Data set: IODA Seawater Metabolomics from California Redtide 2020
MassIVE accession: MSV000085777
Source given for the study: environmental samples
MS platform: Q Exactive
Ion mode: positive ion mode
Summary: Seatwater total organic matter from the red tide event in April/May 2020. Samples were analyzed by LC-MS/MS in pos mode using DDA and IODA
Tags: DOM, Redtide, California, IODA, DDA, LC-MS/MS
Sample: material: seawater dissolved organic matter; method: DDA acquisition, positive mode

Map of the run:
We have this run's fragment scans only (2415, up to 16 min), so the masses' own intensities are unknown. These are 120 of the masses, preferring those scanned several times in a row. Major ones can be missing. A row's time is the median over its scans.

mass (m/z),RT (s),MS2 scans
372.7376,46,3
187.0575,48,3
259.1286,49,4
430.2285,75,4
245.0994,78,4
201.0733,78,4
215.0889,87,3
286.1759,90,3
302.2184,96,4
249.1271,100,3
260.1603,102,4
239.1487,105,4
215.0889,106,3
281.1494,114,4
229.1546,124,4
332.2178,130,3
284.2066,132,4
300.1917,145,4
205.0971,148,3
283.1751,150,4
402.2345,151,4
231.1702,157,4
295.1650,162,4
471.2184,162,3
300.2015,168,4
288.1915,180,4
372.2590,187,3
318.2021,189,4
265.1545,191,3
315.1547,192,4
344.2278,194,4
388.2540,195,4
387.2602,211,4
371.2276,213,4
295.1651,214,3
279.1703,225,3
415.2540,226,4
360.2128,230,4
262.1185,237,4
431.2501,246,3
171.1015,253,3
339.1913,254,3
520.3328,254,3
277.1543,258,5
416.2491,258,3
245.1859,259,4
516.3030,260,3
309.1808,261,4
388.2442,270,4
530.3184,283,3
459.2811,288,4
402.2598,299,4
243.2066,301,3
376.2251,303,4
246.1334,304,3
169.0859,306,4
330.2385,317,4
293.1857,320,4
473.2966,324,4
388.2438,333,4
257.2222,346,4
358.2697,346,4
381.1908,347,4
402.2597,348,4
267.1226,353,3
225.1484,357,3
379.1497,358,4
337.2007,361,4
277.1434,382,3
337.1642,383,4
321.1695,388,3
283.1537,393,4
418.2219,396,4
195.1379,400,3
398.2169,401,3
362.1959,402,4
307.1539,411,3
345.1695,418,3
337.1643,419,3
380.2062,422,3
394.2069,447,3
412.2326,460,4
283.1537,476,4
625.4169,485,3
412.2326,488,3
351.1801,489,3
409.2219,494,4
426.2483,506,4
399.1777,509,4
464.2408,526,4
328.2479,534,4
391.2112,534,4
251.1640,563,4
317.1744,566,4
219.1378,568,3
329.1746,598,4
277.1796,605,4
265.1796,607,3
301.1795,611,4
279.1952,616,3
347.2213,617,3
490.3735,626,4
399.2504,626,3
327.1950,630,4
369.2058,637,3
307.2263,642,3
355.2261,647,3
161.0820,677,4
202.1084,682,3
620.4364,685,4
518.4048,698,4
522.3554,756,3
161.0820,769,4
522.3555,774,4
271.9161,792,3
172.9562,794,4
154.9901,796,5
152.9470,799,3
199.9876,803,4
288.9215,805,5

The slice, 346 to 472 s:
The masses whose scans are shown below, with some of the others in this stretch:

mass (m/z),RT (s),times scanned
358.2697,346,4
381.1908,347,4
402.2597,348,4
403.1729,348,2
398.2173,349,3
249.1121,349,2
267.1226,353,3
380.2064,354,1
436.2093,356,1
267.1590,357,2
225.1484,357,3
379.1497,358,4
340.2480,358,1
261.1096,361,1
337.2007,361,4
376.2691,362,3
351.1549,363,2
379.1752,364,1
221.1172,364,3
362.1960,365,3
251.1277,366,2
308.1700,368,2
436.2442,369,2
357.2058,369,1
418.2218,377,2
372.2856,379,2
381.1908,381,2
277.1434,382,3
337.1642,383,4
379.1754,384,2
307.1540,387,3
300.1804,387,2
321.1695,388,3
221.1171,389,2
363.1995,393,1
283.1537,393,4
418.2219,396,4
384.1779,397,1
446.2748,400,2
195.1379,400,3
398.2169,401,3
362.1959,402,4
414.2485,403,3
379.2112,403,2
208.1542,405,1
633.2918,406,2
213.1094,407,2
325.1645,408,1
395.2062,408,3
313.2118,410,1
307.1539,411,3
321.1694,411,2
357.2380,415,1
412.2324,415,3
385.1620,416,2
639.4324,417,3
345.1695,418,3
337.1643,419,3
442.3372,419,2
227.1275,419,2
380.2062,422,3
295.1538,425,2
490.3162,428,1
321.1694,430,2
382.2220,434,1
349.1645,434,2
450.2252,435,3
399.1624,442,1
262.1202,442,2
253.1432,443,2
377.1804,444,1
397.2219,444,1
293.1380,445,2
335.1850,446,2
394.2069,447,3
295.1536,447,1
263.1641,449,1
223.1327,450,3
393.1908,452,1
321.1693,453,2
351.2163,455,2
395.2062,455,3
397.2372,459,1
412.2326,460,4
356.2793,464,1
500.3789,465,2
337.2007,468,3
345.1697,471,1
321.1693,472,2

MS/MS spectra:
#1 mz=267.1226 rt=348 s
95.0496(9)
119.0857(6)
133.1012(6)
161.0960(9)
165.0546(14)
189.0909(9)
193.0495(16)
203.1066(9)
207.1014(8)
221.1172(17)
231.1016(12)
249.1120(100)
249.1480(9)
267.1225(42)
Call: C14H19O5+; most likely C14H18O5 as [M+H]+. No structure assigned.
Peak formulas, by exact mass:
95.0496: C6H7O+
119.0857: C9H11+
161.0960: C11H13O+
165.0546: C9H9O3+
189.0909: C12H13O2+ loss of C2H6O3
193.0495: C10H9O4+ loss of C4H10O
203.1066: C13H15O2+ loss of CH2O2 + H2O
207.1014: C12H15O3+ loss of C2H4O2
221.1172: C13H17O3+ loss of CH2O2
231.1016: C14H15O3+ loss of 2 H2O
249.1120: C14H17O4+ loss of H2O
267.1225: precursor

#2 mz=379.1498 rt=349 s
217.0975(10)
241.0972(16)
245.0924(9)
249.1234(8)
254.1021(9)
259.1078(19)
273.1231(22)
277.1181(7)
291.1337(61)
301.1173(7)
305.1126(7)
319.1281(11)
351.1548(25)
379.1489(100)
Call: Ion formula probably C18H23N2O7+.
Peak formulas, by exact mass:
217.0975: C12H13N2O2+
241.0972: C14H13N2O2+
245.0924: C13H13N2O3+
249.1234: C13H17N2O3+
254.1021: C12H16NO5+
259.1078: C14H15N2O3+
273.1231: C15H17N2O3+
277.1181: C14H17N2O4+
291.1337: C15H19N2O4+ loss of C3H4O3
305.1126: C15H17N2O5+ loss of C3H6O2
351.1548: C17H23N2O6+ loss of CO
379.1489: precursor

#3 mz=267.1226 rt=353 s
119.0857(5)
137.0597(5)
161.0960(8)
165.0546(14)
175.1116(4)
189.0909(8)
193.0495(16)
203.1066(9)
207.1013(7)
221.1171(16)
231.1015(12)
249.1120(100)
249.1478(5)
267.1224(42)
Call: C14H19O5+; most likely C14H18O5 as [M+H]+. No structure assigned.
Peak formulas, by exact mass:
119.0857: C9H11+
137.0597: C8H9O2+
161.0960: C11H13O+
165.0546: C9H9O3+
175.1116: C12H15O+ loss of C2H4O4
189.0909: C12H13O2+ loss of C2H6O3
193.0495: C10H9O4+ loss of C4H10O
203.1066: C13H15O2+ loss of CH2O2 + H2O
207.1013: C12H15O3+ loss of C2H4O2
221.1171: C13H17O3+ loss of CH2O2
231.1015: C14H15O3+ loss of 2 H2O
249.1120: C14H17O4+ loss of H2O
267.1224: precursor

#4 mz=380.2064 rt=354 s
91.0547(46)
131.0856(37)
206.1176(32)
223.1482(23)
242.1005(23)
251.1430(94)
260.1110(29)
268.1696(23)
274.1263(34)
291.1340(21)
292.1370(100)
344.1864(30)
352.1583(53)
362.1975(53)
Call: C20H30NO6+; most likely C20H29NO6 as [M+H]+. No structure assigned.
Peak formulas, by exact mass:
91.0547: C7H7+
206.1176: C12H16NO2+
223.1482: C17H19+
251.1430: C18H19O+
268.1696: C18H22NO+
344.1864: C20H26NO4+ loss of 2 H2O
362.1975: C20H28NO5+ loss of H2O

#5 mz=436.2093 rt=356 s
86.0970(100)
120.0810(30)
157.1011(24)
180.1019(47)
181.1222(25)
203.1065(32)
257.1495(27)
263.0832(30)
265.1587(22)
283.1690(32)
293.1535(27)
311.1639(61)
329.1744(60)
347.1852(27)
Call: Probably not a sample metabolite as such: calcium adduct ion, CaC17H36N2O8+.

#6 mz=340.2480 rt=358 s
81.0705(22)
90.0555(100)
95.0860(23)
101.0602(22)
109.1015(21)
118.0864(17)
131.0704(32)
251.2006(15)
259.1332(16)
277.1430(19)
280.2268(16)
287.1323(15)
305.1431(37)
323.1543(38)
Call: Tentatively the lipid FA 16:2;O amide of alanine (C19H33NO4, [M+H]+).
Peak formulas, by exact mass:
81.0705: C6H9+
90.0555: C3H8NO2+
95.0860: C7H11+
101.0602: C5H9O2+
109.1015: C8H13+
118.0864: C5H12NO2+
131.0704: C6H11O3+
251.2006: C16H27O2+ loss of C3H7NO2
280.2268: C17H30NO2+ loss of C2H4O2

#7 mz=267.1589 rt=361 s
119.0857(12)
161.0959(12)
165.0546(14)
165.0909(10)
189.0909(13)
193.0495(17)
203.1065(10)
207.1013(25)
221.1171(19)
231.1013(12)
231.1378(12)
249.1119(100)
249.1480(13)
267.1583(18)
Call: Ion formula C15H23O4+; adduct and structure open.
Peak formulas, by exact mass:
119.0857: C9H11+
161.0959: C11H13O+
165.0546: C9H9O3+
165.0909: C10H13O2+
189.0909: C12H13O2+
203.1065: C13H15O2+
207.1013: C12H15O3+ loss of C3H8O
221.1171: C13H17O3+ loss of C2H6O
231.1378: C15H19O2+ loss of 2 H2O
249.1480: C15H21O3+ loss of H2O
267.1583: precursor

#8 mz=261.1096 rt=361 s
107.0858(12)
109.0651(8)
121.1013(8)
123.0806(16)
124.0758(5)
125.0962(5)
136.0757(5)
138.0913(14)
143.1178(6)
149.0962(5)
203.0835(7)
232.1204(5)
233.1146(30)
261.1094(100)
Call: C13H18NaO4+; most likely C13H18O4 as [M+Na]+. No structure assigned. Another ion of the same compound would help confirm this.
Peak formulas, by exact mass:
107.0858: C8H11+
109.0651: C7H9O+
123.0806: C8H11O+
125.0962: C8H13O+
149.0962: C10H13O+
233.1146: C12H18NaO3+ loss of CO
261.1094: precursor

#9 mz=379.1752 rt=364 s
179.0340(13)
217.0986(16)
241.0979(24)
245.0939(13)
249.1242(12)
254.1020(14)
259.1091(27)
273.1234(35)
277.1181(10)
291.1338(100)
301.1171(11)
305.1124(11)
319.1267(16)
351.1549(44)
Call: C20H27O7+; most likely C20H26O7 as [M+H]+. No structure assigned. Much of the strong signal is not assigned to this ion.

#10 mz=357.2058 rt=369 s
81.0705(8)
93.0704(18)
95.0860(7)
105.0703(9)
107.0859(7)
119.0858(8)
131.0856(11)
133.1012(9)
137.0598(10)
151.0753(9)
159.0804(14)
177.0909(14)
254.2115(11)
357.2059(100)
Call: Small ions: 137.0598 C8H9O2+, 119.0858 C9H11+, 107.0859 C8H11+, 105.0703 C8H9+, 95.0860 C7H11+, 93.0704 C7H9+.

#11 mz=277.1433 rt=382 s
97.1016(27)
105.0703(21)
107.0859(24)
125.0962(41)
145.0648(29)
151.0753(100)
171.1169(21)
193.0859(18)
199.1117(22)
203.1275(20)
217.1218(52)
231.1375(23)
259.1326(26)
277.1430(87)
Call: Precursor loses H2O to 259.1326, CH2O2 to 231.1375, C2H4O2 to 217.1218. Small ions: 171.1169 C13H15+, 151.0753 C9H11O2+, 125.0962 C8H13O+, 107.0859 C8H11+, 105.0703 C8H9+, 97.1016 C7H13+.

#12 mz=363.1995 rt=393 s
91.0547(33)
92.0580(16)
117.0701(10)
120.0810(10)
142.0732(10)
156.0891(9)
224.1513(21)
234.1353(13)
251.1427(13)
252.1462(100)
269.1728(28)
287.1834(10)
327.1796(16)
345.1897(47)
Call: Ion formula probably C20H28NO5+. The selected precursor is its M+1 isotope peak.

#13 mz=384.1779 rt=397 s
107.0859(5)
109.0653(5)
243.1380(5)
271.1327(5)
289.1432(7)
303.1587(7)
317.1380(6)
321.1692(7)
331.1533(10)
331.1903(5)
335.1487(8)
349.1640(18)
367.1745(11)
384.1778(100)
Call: Ion formula C20H27NNaO5+; adduct and structure open. Another ion of the same compound would help confirm this.
Peak formulas, by exact mass:
107.0859: C8H11+
109.0653: C7H9O+
243.1380: C16H19O2+
271.1327: C17H19O3+
289.1432: C17H21O4+ loss of C3H6NNaO
303.1587: C18H23O4+ loss of C2H4NNaO
317.1380: C18H21O5+ loss of C2H6NNa
321.1692: C18H25O5+ loss of C2H2NNa
331.1903: C20H27O4+ loss of NNaO
384.1778: precursor

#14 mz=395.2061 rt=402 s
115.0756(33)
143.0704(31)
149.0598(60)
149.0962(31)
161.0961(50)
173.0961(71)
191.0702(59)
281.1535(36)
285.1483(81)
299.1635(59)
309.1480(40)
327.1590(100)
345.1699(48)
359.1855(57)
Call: Precursor loses 2 H2O to 359.1855. Tentative formulas, best first: C21H31O7+, score 0.73. If right, neutral C21H30O7, [M+H]+. Under C21H31O7+: assigned ions: 359.1855 C21H27O5+, 345.1699 C20H25O5+, 327.1590 C20H23O4+, 309.1480 C20H21O3+, 299.1635 C19H23O3+, 285.1483 C18H21O3+, 281.1535 C19H21O2+, 191.0702 C11H11O3+, 173.0961 C12H13O+, 161.0961 C11H13O+, 149.0962 C10H13O+, 149.0598 C9H9O2+, 143.0704 C7H11O3+, 115.0756 C6H11O2+.

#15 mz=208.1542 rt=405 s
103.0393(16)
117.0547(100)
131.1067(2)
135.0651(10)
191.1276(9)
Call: C9H22NO4+; most likely C9H18O4 as [M+NH4]+. No structure assigned. Much of the strong signal is not assigned to this ion.

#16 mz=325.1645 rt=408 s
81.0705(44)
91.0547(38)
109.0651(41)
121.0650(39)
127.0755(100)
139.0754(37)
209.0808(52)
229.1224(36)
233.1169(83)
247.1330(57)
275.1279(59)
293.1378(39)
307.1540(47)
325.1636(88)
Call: Precursor loses H2O to 307.1540, CH4O to 293.1378. Small ions: 139.0754 C8H11O2+, 127.0755 C7H11O2+, 121.0650 C8H9O+, 109.0651 C7H9O+, 91.0547 C7H7+. Possible markers: 91.0547 (benzyl or tropylium).

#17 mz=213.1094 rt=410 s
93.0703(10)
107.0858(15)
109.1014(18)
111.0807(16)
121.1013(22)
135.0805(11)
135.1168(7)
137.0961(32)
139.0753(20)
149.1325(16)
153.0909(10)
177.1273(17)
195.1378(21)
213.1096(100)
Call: Elutes with scan 15, and together they fit one molecule, C9H18O4, as [M+NH4]+ there and [M+Na]+ here. The ion is then C9H18NaO4+.
Peak formulas, by exact mass:
93.0703: C7H9+
107.0858: C8H11+
109.1014: C8H13+
111.0807: C7H11O+
137.0961: C9H13O+
139.0753: C8H11O2+
153.0909: C9H13O2+
213.1096: precursor

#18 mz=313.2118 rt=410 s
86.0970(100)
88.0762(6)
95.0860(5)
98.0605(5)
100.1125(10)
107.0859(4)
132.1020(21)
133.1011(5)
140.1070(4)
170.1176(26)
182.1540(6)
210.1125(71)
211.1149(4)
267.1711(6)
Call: Ion formula probably C16H29N2O4+.
Peak formulas, by exact mass:
86.0970: C5H12N+
88.0762: C4H10NO+
95.0860: C7H11+
98.0605: C5H8NO+
100.1125: C6H14N+
107.0859: C8H11+
132.1020: C6H14NO2+
140.1070: C8H14NO+
170.1176: C9H16NO2+
182.1540: C11H20NO+
210.1125: C11H16NO3+
267.1711: C14H23N2O3+ loss of C2H6O

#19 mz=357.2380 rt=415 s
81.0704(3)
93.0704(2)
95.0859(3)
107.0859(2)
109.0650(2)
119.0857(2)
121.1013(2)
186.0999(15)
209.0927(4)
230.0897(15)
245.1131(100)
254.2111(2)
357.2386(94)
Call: Ion formula probably C18H33N2O5+. Another ion of the same compound would help confirm this.
Peak formulas, by exact mass:
230.0897: C9H14N2O5+•
245.1131: C10H17N2O5+
357.2386: precursor

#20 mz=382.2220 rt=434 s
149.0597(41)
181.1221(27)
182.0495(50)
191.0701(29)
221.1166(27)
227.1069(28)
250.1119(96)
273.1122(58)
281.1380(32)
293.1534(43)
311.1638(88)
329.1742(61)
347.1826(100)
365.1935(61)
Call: C20H32NO6+; most likely C20H28O6 as [M+NH4]+. No structure assigned. This scan alone may not settle the call.
Peak formulas, by exact mass:
149.0597: C9H9O2+
181.1221: C11H17O2+
191.0701: C11H11O3+
221.1166: C13H17O3+
281.1380: C15H21O5+
293.1534: C20H21O2+
311.1638: C20H23O3+
329.1742: C20H25O4+ loss of 2 H2O + NH3

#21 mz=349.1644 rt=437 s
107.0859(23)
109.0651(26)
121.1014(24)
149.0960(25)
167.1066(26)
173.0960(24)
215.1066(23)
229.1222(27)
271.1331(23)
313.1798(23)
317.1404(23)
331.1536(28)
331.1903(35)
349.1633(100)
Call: Ion formula C19H25O6+; adduct and structure open.
Peak formulas, by exact mass:
107.0859: C8H11+
109.0651: C7H9O+
149.0960: C10H13O+
167.1066: C10H15O2+
173.0960: C12H13O+
215.1066: C14H15O2+
229.1222: C15H17O2+
271.1331: C17H19O3+ loss of C2H6O3
331.1536: C19H23O5+ loss of H2O
349.1633: precursor

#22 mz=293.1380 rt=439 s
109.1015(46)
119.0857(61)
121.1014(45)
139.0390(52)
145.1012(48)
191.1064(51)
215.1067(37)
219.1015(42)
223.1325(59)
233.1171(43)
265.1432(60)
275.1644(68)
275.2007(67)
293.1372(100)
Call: Ion formula C16H21O5+; adduct and structure open.
Peak formulas, by exact mass:
109.1015: C8H13+
119.0857: C9H11+
139.0390: C7H7O3+
191.1064: C12H15O2+
215.1067: C14H15O2+ loss of C2H6O3
219.1015: C13H15O3+ loss of C3H6O2
223.1325: C13H19O3+ loss of C3H2O2
233.1171: C14H17O3+ loss of C2H4O2
265.1432: C15H21O4+ loss of CO
293.1372: precursor

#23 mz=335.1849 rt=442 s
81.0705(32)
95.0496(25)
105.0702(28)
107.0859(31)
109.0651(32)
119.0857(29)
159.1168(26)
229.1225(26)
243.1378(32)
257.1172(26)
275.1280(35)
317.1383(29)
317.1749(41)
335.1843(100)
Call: Ion formula C19H27O5+; adduct and structure open.
Chance of each structure for C19H26O5 [M+H]+:
C=C(C)C1CC2OCC34OC5OCCC51C23CC1OCC(C)C14O: 0.06
Penitholabene, C=C1CC(O)C2C(C)=C(O)C(=O)CC2(C)C1CCC(C)=CC(=O)O: 0.04
not listed: 0.90
Peak formulas, by exact mass:
81.0705: C6H9+
95.0496: C6H7O+
105.0702: C8H9+
107.0859: C8H11+
109.0651: C7H9O+
119.0857: C9H11+
159.1168: C12H15+
229.1225: C15H17O2+
243.1378: C16H19O2+ loss of C3H8O3
257.1172: C16H17O3+
275.1280: C16H19O4+ loss of C3H8O
317.1749: C19H25O4+ loss of H2O
335.1843: precursor

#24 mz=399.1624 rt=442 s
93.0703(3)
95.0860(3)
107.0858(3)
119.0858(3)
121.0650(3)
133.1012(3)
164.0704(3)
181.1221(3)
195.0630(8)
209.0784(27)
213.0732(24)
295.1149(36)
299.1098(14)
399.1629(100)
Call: C17H28NaO9+; most likely C17H28O9 as [M+Na]+. No structure assigned.
Chance of each structure for C17H28O9 [M+Na]+:
COC(=O)CC(C)OC(=O)CC(C)OC(=O)CC(C)OC(=O)CC(C)O (in silico): 0.15
not listed: 0.85
Peak formulas, by exact mass:
93.0703: C7H9+
95.0860: C7H11+
107.0858: C8H11+
119.0858: C9H11+
121.0650: C8H9O+
181.1221: C11H17O2+
195.0630: C8H12NaO4+
209.0784: C9H14NaO4+
213.0732: C8H14NaO5+
295.1149: C13H20NaO6+
299.1098: C12H20NaO7+
399.1629: precursor

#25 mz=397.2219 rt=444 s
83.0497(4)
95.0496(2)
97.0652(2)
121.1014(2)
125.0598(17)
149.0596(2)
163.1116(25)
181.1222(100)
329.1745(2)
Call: Ion formula probably C21H33O7+.
Peak formulas, by exact mass:
125.0598: C7H9O2+
163.1116: C11H15O+
181.1222: C11H17O2+

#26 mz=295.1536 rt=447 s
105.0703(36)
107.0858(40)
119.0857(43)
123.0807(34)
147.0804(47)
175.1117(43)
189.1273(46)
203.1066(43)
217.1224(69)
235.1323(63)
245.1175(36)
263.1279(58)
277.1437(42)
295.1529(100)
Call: Ion formula C16H23O5+; adduct and structure open.
Peak formulas, by exact mass:
105.0703: C8H9+
107.0858: C8H11+
119.0857: C9H11+
123.0807: C8H11O+
147.0804: C10H11O+
175.1117: C12H15O+
189.1273: C13H17O+
203.1066: C13H15O2+ loss of C3H8O3
217.1224: C14H17O2+ loss of C2H6O3
235.1323: C14H19O3+ loss of C2H4O2
245.1175: C15H17O3+
263.1279: C15H19O4+ loss of CH4O
277.1437: C16H21O4+ loss of H2O
295.1529: precursor

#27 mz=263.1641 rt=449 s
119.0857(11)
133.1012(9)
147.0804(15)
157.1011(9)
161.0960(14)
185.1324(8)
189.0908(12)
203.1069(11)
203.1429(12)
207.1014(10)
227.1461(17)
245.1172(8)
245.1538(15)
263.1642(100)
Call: Ion formula C16H23O3+; adduct and structure open.
Peak formulas, by exact mass:
119.0857: C9H11+
147.0804: C10H11O+
157.1011: C12H13+
161.0960: C11H13O+
185.1324: C14H17+ loss of C2H6O3
189.0908: C12H13O2+ loss of C4H10O
203.1069: C13H15O2+ loss of C3H8O
203.1429: C14H19O+ loss of C2H4O2
207.1014: C12H15O3+ loss of C4H8
245.1538: C16H21O2+ loss of H2O
263.1642: precursor

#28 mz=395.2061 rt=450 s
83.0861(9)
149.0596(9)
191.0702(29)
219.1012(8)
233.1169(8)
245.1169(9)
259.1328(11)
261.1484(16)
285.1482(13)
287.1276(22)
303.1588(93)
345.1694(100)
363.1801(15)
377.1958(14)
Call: C21H31O7+; most likely C21H30O7 as [M+H]+. No structure assigned.
Peak formulas, by exact mass:
83.0861: C6H11+
149.0596: C9H9O2+
191.0702: C11H11O3+
219.1012: C13H15O3+
233.1169: C14H17O3+
245.1169: C15H17O3+
259.1328: C16H19O3+
261.1484: C16H21O3+
285.1482: C18H21O3+
303.1588: C18H23O4+ loss of C3H8O3
345.1694: C20H25O5+
363.1801: C20H27O6+ loss of CH4O
377.1958: C21H29O6+ loss of H2O

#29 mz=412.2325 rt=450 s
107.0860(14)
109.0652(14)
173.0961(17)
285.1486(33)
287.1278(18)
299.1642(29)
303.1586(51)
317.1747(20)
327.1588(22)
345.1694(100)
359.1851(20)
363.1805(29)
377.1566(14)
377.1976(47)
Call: Comes out with scan 28, and the two masses fit one molecule, C21H30O7, as [M+H]+ there and [M+NH4]+ here. So this ion is probably C21H34NO7+.
Peak formulas, by exact mass:
107.0860: C8H11+
109.0652: C7H9O+
173.0961: C12H13O+
285.1486: C18H21O3+
299.1642: C19H23O3+
303.1586: C18H23O4+
317.1747: C19H25O4+
327.1588: C20H23O4+
345.1694: C20H25O5+
359.1851: C21H27O5+ loss of 2 H2O + NH3
363.1805: C20H27O6+

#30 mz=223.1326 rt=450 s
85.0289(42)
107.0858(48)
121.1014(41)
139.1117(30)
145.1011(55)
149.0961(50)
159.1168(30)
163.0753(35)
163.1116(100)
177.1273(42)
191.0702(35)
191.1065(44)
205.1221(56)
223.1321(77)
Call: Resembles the [M+H]+ spectrum of Eremofortin B (CC(C)=C1CC2(C)C(=CC1=O)C1OC1C(O)C2C, m/z 249.1485); the precursor differs by -C2H2. That gives C13H18O3 ([M+H]+). The scaffold is a hypothesis.
Peak formulas, by exact mass:
107.0858: C8H11+
149.0961: C10H13O+ loss of C3H6O2
159.1168: C12H15+ loss of CH2O2 + H2O
163.0753: C10H11O2+ loss of C3H8O
163.1116: C11H15O+ loss of C2H4O2
177.1273: C12H17O+ loss of CH2O2
191.1065: C12H15O2+ loss of CH4O
205.1221: C13H17O2+ loss of H2O
223.1321: precursor

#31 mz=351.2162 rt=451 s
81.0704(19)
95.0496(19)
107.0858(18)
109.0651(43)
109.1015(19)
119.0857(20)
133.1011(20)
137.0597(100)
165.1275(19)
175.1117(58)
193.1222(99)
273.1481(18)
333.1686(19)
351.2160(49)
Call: C20H31O5+; most likely C20H30O5 as [M+H]+. No structure assigned.
Peak formulas, by exact mass:
81.0704: C6H9+
95.0496: C6H7O+
107.0858: C8H11+
109.0651: C7H9O+
109.1015: C8H13+
119.0857: C9H11+
137.0597: C8H9O2+
165.1275: C11H17O+
175.1117: C12H15O+
193.1222: C12H17O2+
273.1481: C17H21O3+
351.2160: precursor

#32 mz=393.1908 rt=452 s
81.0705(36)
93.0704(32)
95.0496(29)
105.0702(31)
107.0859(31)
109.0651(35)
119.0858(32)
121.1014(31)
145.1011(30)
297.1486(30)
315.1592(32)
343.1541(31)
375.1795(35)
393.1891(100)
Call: C21H29O7+; most likely C21H28O7 as [M+H]+. No structure assigned.
Peak formulas, by exact mass:
81.0705: C6H9+
93.0704: C7H9+
95.0496: C6H7O+
105.0702: C8H9+
107.0859: C8H11+
109.0651: C7H9O+
119.0858: C9H11+
297.1486: C19H21O3+
315.1592: C19H23O4+ loss of C2H6O3
343.1541: C20H23O5+
375.1795: C21H27O6+ loss of H2O
393.1891: precursor

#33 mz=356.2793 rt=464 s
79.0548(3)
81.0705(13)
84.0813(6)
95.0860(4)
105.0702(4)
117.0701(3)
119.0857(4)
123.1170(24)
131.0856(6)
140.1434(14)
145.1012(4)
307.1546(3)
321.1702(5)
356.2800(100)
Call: C20H38NO4+; most likely C20H37NO4 as [M+H]+. No structure assigned.
Peak formulas, by exact mass:
79.0548: C6H7+
81.0705: C6H9+
84.0813: C5H10N+
95.0860: C7H11+
105.0702: C8H9+
117.0701: C9H9+
119.0857: C9H11+
123.1170: C9H15+
140.1434: C9H18N+
356.2800: precursor

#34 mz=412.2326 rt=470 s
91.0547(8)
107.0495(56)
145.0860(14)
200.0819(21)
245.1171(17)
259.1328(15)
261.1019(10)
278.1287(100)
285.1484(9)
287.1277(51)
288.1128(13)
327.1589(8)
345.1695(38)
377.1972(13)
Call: This mass peaks at the same time as that of scan 28, and together they fit one molecule, C21H30O7, as [M+H]+ there and [M+NH4]+ here. The ion is then C21H34NO7+.

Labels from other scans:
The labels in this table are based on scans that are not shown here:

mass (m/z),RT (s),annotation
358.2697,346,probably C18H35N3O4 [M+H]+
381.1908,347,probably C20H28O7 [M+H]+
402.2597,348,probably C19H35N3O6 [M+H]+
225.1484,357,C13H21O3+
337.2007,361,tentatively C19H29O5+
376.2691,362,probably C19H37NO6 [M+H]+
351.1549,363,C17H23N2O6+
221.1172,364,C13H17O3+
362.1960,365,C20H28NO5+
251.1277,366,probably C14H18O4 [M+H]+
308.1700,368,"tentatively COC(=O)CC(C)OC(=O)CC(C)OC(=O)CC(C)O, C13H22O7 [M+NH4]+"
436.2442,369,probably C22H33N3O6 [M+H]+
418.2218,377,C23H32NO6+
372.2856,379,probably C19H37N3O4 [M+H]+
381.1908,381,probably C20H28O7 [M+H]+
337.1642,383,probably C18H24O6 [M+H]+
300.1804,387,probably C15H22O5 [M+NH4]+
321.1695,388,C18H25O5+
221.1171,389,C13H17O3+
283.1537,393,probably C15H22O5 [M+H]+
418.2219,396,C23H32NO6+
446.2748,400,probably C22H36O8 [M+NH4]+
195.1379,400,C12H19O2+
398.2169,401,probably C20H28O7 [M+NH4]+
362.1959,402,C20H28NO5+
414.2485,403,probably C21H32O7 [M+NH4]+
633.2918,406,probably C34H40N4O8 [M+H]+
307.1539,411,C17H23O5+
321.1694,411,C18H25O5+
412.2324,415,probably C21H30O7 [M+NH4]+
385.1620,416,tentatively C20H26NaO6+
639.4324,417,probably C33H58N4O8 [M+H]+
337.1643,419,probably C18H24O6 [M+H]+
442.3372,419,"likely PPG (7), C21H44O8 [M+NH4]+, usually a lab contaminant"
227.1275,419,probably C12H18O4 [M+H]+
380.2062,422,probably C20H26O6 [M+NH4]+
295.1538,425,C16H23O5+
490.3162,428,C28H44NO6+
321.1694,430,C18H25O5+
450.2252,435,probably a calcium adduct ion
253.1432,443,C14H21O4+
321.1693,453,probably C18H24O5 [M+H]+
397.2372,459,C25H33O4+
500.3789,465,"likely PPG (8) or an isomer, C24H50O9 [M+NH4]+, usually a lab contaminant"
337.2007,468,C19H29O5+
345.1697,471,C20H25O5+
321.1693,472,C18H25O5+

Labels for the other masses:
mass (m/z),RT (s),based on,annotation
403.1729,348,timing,probably [M+Na]+ of the molecule that gives 381.1908 (C20H28O7)
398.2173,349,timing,probably [M+NH4]+ of the molecule that gives 381.1908 (C20H28O7)
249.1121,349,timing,probably [M+H-H2O]+ of the molecule that gives 267.1226 (C14H18O5)
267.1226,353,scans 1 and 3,probably C14H18O5 [M+H]+
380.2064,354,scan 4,probably C20H29NO6 [M+H]+
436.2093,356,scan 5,probably a calcium adduct ion
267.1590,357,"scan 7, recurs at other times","C15H23O4+ (perhaps background, or a peak's tail)"
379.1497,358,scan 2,tentatively C18H23N2O7+
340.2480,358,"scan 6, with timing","tentatively FA 16:2;O amide of alanine, C19H33NO4 [M+H]+, though it may just be [M+H-2H2O]+ of the molecule that gives 376.2691 (C19H37NO6)"
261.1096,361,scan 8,probably C13H18O4 [M+Na]+
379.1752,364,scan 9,probably C20H26O7 [M+H]+ (the spectrum may be mixed)
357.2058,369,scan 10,unassigned
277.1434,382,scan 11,unassigned
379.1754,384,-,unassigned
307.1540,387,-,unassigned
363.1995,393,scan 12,perhaps an isotope peak of C20H28NO5+
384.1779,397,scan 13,probably C20H27NNaO5+
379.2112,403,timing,probably [M+H-H2O]+ of the molecule that gives 414.2485 (C21H32O7)
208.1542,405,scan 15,probably C9H18O4 [M+NH4]+ (the spectrum may be mixed)
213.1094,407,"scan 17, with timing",probably [M+Na]+ of the molecule that gives 208.1542 (C9H18O4)
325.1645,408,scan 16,unassigned
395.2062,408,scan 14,unassigned
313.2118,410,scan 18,tentatively C16H29N2O4+
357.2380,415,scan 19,tentatively C18H33N2O5+
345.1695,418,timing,probably [M+H-H2O]+ of the molecule that gives 380.2062 (C20H26O6)
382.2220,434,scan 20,probably C20H28O6 [M+NH4]+
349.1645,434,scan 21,C19H25O6+
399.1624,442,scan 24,probably C17H28O9 [M+Na]+
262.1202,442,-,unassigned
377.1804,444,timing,probably [M+H]+ of the molecule that gives 399.1624 (C17H28O9)
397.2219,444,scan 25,tentatively C21H33O7+
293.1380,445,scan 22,C16H21O5+
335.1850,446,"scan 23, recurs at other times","C19H27O5+ (perhaps background, or a peak's tail)"
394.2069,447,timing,probably [M+NH4]+ of the molecule that gives 399.1624 (C17H28O9)
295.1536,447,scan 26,C16H23O5+
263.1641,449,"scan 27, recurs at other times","C16H23O3+ (perhaps background, or a peak's tail)"
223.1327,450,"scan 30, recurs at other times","probably C13H18O3 [M+H]+ (perhaps background, or a peak's tail)"
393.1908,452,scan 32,probably C21H28O7 [M+H]+
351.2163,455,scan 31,probably C20H30O5 [M+H]+
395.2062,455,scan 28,probably C21H30O7 [M+H]+
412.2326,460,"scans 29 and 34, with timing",probably [M+NH4]+ of the molecule that gives 395.2062 (C21H30O7)
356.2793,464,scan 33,probably C20H37NO4 [M+H]+

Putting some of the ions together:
- At 347 s, 3 masses probably come from one molecule, C20H28O7: 381.1908 [M+H]+, 403.1729 [M+Na]+ and 398.2173 [M+NH4]+.
- At 353 s, 2 masses probably come from one molecule, C14H18O5: 267.1226 [M+H]+ and 249.1121 [M+H-H2O]+.
- At 403 s, 2 masses probably come from one molecule, C21H32O7: 414.2485 [M+NH4]+ and 379.2112 [M+H-H2O]+.
- At 405 s, 2 masses probably come from one molecule, C9H18O4: 208.1542 [M+NH4]+ and 213.1094 [M+Na]+.
- At 422 s, 2 masses probably come from one molecule, C20H26O6: 380.2062 [M+NH4]+ and 345.1695 [M+H-H2O]+.
- At 442 s, 3 masses probably come from one molecule, C17H28O9: 399.1624 [M+Na]+, 377.1804 [M+H]+ and 394.2069 [M+NH4]+.
- At 455 s, 2 masses probably come from one molecule, C21H30O7: 395.2062 [M+H]+ and 412.2326 [M+NH4]+.